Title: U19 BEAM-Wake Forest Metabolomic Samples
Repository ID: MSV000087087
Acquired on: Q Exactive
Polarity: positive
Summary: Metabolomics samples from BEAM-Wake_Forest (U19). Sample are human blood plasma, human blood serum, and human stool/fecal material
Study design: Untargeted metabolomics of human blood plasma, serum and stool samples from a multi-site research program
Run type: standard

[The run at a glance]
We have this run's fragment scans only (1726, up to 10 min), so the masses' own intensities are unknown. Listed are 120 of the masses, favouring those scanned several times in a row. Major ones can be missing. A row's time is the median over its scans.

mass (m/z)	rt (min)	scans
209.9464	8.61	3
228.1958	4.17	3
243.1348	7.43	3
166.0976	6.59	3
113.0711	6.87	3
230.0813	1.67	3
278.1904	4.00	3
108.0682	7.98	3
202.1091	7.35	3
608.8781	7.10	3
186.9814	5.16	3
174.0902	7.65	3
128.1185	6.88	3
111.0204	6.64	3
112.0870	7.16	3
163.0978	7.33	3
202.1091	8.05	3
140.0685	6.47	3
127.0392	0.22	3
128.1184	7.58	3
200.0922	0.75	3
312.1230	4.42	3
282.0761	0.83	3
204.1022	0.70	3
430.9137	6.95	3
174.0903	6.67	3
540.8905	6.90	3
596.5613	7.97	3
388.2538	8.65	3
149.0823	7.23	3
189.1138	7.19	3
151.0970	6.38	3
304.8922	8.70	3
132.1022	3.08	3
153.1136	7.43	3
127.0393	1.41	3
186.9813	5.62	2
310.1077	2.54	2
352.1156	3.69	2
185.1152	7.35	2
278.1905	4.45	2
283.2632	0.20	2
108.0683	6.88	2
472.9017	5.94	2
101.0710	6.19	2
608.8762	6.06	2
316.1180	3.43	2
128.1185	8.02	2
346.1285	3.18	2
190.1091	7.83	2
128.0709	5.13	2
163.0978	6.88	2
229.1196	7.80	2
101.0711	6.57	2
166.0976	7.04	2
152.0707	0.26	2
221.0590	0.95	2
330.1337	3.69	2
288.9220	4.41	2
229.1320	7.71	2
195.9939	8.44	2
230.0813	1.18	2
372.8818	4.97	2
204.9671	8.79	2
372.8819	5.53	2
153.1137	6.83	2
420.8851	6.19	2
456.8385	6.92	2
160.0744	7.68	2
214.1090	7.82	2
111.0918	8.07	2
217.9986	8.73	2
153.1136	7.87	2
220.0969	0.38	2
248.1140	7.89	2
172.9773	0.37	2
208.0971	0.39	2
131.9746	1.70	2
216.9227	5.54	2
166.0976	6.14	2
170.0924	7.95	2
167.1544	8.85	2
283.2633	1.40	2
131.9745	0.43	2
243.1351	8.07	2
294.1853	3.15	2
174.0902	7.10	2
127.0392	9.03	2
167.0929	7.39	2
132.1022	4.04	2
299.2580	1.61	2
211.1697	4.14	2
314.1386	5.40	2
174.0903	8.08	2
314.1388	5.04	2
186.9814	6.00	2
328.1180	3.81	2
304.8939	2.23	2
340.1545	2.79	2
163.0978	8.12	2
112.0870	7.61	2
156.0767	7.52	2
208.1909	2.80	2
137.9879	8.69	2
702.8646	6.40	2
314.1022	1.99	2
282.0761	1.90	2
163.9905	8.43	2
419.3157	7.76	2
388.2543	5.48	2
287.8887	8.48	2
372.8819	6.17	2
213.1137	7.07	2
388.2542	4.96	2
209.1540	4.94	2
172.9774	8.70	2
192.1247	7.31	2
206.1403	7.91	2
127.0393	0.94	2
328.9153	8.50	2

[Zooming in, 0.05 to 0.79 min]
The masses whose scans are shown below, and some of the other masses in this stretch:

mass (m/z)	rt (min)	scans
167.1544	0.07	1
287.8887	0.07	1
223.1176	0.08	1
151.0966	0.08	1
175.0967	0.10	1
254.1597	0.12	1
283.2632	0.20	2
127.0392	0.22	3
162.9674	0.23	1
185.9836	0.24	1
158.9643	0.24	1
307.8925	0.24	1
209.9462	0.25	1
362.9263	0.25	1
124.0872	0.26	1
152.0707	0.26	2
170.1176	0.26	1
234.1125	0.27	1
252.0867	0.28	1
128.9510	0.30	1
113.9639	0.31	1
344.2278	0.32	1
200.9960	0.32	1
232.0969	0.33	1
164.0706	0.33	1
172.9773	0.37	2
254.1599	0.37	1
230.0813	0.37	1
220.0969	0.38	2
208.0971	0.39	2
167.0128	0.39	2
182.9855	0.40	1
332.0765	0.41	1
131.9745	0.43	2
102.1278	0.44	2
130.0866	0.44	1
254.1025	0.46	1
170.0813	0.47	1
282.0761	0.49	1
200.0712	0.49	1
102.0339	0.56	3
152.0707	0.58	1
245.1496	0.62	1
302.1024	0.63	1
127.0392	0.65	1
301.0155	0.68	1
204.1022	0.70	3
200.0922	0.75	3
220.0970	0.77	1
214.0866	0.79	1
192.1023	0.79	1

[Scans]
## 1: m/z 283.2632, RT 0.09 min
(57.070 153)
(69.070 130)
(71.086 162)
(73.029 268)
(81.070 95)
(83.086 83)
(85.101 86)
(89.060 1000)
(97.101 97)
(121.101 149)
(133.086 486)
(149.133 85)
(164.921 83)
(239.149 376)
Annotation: Ion formula C18H35O2+; adduct and structure open.
Assigned peaks:
- 149.133 C11H17+
- 121.101 C9H13+
- 97.101 C7H13+
- 85.101 C6H13+
- 83.086 C6H11+
- 81.070 C6H9+
- 73.029 C3H5O2+
- 71.086 C5H11+
- 69.070 C5H9+
- 57.070 C4H9+

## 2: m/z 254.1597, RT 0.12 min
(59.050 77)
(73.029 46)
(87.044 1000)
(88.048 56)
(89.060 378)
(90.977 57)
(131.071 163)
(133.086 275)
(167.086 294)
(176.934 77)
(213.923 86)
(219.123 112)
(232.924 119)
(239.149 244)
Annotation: C10H24NO6+; most likely C10H20O6 as [M+NH4]+. No structure assigned.
Assigned peaks:
- 219.123 C10H19O5+
- 133.086 C6H13O3+
- 131.071 C6H11O3+
- 89.060 C4H9O2+
- 87.044 C4H7O2+
- 73.029 C3H5O2+
- 59.050 C3H7O+

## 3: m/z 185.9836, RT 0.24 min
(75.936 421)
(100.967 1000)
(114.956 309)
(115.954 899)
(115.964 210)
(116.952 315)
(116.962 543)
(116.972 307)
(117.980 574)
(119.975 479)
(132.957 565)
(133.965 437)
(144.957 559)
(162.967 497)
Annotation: Likely inorganic or metal-containing ion.

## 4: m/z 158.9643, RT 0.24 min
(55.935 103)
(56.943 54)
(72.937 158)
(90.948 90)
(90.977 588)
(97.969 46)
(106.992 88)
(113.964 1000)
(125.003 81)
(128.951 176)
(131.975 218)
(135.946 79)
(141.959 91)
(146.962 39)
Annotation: Likely salt cluster ion.

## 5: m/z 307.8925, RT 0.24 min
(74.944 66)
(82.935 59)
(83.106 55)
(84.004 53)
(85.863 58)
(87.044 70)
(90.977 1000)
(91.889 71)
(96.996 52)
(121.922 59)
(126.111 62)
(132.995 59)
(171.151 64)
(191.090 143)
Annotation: Likely inorganic or metal-containing ion. This scan alone may not settle the call.

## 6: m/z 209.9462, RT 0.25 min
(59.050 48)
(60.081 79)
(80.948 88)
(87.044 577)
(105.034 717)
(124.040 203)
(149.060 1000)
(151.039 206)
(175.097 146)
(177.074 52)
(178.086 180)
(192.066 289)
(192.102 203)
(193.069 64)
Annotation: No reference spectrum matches. No formula scored well.

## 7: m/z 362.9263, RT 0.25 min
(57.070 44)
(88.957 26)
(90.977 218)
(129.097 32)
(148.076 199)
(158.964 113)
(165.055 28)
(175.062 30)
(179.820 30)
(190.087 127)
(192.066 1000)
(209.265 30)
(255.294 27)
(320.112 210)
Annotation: Likely salt cluster ion. This scan alone may not settle the call.

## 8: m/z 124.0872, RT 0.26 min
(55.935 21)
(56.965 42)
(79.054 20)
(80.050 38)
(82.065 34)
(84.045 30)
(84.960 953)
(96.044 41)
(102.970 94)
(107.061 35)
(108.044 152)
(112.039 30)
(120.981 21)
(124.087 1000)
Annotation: Ion formula C6H10N3+; adduct and structure open. Possibly formed in the source.

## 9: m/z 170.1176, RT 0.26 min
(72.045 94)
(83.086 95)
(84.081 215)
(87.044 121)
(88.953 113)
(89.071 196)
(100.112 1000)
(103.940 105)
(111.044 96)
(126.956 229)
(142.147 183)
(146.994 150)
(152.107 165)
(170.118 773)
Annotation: C9H16NO2+; most likely C9H15NO2 as [M+H]+. No structure assigned.
Assigned peaks:
- 170.118 C9H16NO2+ (precursor)
- 152.107 C9H14NO+
- 111.044 C6H7O2+
- 100.112 C6H14N+
- 87.044 C4H7O2+
- 84.081 C5H10N+
- 83.086 C6H11+
- 72.045 C3H6NO+

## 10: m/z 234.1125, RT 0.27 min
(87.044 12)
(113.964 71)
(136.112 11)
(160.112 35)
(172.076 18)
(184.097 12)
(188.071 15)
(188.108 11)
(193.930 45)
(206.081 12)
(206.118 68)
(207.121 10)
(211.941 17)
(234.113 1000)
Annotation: Tentative composition C13H16NO3+.
Assigned peaks:
- 234.113 C13H16NO3+ (precursor)
- 206.118 C12H16NO2+
- 206.081 C11H12NO3+
- 188.108 C12H14NO+
- 188.071 C11H10NO2+
- 184.097 C9H14NO3+
- 172.076 C11H10NO+
- 160.112 C11H14N+
- 136.112 C9H14N+
- 87.044 C4H7O2+

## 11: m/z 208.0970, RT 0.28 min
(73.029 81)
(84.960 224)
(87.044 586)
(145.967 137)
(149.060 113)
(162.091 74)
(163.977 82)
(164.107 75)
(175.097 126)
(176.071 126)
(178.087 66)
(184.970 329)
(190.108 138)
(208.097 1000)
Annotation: C11H14NO3+; most likely C11H13NO3 as [M+H]+. No structure assigned.
Assigned peaks:
- 208.097 C11H14NO3+ (precursor)
- 178.087 C10H12NO2+
- 176.071 C10H10NO2+
- 164.107 C10H14NO+
- 162.091 C10H12NO+
- 149.060 C9H9O2+
- 87.044 C4H7O2+
- 73.029 C3H5O2+

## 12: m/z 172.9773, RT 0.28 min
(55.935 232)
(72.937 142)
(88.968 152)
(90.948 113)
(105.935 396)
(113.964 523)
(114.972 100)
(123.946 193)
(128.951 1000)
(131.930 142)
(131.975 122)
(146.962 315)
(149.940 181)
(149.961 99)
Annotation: Likely inorganic or metal-containing ion.

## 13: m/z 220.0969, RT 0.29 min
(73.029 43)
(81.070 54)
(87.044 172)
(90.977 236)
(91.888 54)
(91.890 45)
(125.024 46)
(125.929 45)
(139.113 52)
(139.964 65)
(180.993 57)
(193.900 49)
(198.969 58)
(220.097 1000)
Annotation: Tentative composition C12H14NO3+. This scan alone may not settle the call.

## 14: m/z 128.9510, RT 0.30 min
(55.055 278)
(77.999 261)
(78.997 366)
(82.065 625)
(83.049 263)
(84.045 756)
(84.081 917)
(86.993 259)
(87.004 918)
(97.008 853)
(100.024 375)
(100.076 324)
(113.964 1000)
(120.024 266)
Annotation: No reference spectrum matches. No formula scored well.

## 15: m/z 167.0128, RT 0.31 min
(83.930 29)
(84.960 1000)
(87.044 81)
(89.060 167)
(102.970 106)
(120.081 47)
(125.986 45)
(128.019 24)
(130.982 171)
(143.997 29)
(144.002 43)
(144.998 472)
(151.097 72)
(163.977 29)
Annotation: Likely inorganic or metal-containing ion.

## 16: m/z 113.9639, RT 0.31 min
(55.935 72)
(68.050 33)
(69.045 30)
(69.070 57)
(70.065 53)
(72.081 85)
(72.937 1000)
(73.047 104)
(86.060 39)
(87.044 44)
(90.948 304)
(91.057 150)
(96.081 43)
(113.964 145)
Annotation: Reads as iron adduct ion (FeC2H4NO+).

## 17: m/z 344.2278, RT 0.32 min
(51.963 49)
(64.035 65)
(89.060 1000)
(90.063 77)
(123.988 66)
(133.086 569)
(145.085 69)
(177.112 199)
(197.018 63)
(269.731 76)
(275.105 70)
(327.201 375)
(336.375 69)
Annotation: heptaethylene glycol, OCCOCCOCCOCCOCCOCCOCCO or a close isomer (C14H30O8, [M+NH4]+). Likely class: Organooxygen compounds.
Assigned peaks:
- 177.112 C8H17O4+
- 145.085 C7H13O3+
- 133.086 C6H13O3+
- 89.060 C4H9O2+
Possible structures for C14H30O8 [M+NH4]+ (probability):
- 0.47 heptaethylene glycol, OCCOCCOCCOCCOCCOCCOCCO
- 0.53 none of these

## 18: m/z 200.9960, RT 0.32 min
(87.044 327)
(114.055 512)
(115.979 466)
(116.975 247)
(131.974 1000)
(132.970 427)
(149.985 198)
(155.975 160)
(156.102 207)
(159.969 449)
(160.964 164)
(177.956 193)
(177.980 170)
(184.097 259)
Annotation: Likely inorganic or metal-containing ion.

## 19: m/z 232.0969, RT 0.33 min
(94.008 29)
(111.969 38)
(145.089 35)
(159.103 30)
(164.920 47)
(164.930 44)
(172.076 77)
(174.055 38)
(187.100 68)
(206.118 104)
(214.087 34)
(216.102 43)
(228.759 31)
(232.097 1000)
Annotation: Tentative composition C13H14NO3+.

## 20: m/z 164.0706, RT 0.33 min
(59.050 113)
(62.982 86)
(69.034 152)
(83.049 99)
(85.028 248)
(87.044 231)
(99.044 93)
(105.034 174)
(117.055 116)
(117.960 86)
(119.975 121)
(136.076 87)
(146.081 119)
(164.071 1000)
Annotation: C9H10NO2+; most likely C9H9NO2 as [M+H]+. No structure assigned.
Assigned peaks:
- 164.071 C9H10NO2+ (precursor)
- 136.076 C8H10NO+
- 105.034 C7H5O+
- 99.044 C5H7O2+
- 87.044 C4H7O2+
- 85.028 C4H5O2+
- 83.049 C5H7O+
- 69.034 C4H5O+
- 59.050 C3H7O+

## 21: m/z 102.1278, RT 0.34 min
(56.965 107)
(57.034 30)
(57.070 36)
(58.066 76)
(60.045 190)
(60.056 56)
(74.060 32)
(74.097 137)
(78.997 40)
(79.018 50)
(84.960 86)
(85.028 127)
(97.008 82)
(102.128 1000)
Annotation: C6H16N+; most likely C6H15N as [M+H]+. No structure assigned.

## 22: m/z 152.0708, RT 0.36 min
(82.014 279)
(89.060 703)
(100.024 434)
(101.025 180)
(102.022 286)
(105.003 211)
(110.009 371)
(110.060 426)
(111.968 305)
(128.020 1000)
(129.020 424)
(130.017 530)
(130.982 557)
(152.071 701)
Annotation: Ion formula C8H10NO2+; adduct and structure open. Much of the strong signal is not assigned to this ion.

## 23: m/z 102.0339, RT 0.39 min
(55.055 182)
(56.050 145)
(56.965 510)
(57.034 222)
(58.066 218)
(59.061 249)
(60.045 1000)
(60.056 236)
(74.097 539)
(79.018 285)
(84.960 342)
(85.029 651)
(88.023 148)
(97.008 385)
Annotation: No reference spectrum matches. No formula scored well.

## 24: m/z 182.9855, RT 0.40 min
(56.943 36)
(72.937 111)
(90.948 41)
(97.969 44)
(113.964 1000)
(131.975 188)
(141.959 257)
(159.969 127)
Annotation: Likely inorganic or metal-containing ion.

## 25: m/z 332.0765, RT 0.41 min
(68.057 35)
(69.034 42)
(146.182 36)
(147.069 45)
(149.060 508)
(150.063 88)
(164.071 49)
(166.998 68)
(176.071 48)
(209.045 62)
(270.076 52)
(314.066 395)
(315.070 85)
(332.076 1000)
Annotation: Ion formula C16H14NO7+; adduct and structure open. This scan alone may not settle the call.
Assigned peaks:
- 332.076 C16H14NO7+ (precursor)
- 314.066 C16H12NO6+
- 270.076 C15H12NO4+
- 209.045 C10H9O5+
- 176.071 C10H10NO2+
- 164.071 C9H10NO2+
- 149.060 C9H9O2+
- 69.034 C4H5O+

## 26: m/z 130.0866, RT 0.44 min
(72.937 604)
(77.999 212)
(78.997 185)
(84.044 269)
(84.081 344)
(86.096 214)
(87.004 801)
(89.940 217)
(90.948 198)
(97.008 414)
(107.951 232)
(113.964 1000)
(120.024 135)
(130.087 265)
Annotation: C6H12NO2+; most likely C6H11NO2 as [M+H]+. No structure assigned. Much of the strong signal is not assigned to this ion.

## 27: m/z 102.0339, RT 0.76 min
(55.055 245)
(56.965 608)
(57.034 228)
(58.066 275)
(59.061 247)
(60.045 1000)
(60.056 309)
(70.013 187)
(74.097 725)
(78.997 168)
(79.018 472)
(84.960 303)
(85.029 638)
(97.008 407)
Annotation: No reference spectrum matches. No formula scored well.

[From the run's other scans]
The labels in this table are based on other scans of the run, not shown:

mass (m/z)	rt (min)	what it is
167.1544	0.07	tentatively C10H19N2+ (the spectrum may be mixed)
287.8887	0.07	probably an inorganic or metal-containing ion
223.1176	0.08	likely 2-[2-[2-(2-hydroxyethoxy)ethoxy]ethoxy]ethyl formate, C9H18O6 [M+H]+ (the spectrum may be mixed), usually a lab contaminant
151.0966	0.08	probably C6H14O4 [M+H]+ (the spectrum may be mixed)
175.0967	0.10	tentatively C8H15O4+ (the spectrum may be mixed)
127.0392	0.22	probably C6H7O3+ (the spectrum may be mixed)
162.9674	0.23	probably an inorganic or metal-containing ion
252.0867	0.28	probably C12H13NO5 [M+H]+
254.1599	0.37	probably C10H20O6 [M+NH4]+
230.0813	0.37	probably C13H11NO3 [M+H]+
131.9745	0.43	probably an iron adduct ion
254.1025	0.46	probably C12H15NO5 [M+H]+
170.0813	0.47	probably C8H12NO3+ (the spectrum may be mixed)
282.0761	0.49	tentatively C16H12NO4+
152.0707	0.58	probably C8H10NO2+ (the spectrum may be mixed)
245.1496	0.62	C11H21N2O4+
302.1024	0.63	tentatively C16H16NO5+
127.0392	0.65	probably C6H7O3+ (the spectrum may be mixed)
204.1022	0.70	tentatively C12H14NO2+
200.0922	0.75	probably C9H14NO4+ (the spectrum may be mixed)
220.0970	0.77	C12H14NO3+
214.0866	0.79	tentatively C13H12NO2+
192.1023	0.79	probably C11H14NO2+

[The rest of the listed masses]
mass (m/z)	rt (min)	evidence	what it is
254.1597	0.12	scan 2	probably C10H20O6 [M+NH4]+
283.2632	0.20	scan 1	C18H35O2+
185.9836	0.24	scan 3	probably an inorganic or metal-containing ion
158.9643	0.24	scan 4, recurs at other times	probably a salt cluster ion (perhaps background, or a peak's tail)
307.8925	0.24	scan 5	probably an inorganic or metal-containing ion
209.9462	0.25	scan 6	not assigned
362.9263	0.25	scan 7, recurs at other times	probably a salt cluster ion (perhaps background, or a peak's tail)
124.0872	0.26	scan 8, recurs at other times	probably C6H10N3+ (perhaps background, or a peak's tail)
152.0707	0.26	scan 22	probably C8H10NO2+ (the spectrum may be mixed)
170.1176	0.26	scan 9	probably C9H15NO2 [M+H]+
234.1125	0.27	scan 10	tentatively C13H16NO3+
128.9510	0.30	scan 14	not assigned
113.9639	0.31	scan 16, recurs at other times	probably an iron adduct ion (perhaps background, or a peak's tail)
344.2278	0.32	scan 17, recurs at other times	heptaethylene glycol or an isomer, C14H30O8 [M+NH4]+, usually a lab contaminant (perhaps background, or a peak's tail)
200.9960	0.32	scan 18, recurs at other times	probably an inorganic or metal-containing ion (perhaps background, or a peak's tail)
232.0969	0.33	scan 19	tentatively C13H14NO3+
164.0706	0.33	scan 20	probably C9H9NO2 [M+H]+
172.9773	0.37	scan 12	probably an inorganic or metal-containing ion
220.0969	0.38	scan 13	tentatively C12H14NO3+
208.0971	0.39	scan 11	probably C11H13NO3 [M+H]+
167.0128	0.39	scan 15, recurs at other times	probably an inorganic or metal-containing ion (perhaps background, or a peak's tail)
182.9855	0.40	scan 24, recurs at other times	probably an inorganic or metal-containing ion (perhaps background, or a peak's tail)
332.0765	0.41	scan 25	probably C16H14NO7+
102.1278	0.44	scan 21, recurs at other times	probably C6H15N [M+H]+ (perhaps background, or a peak's tail)
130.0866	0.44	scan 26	probably C6H11NO2 [M+H]+ (the spectrum may be mixed)
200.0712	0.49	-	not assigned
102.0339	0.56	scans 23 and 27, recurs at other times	not assigned (perhaps background, or a peak's tail)
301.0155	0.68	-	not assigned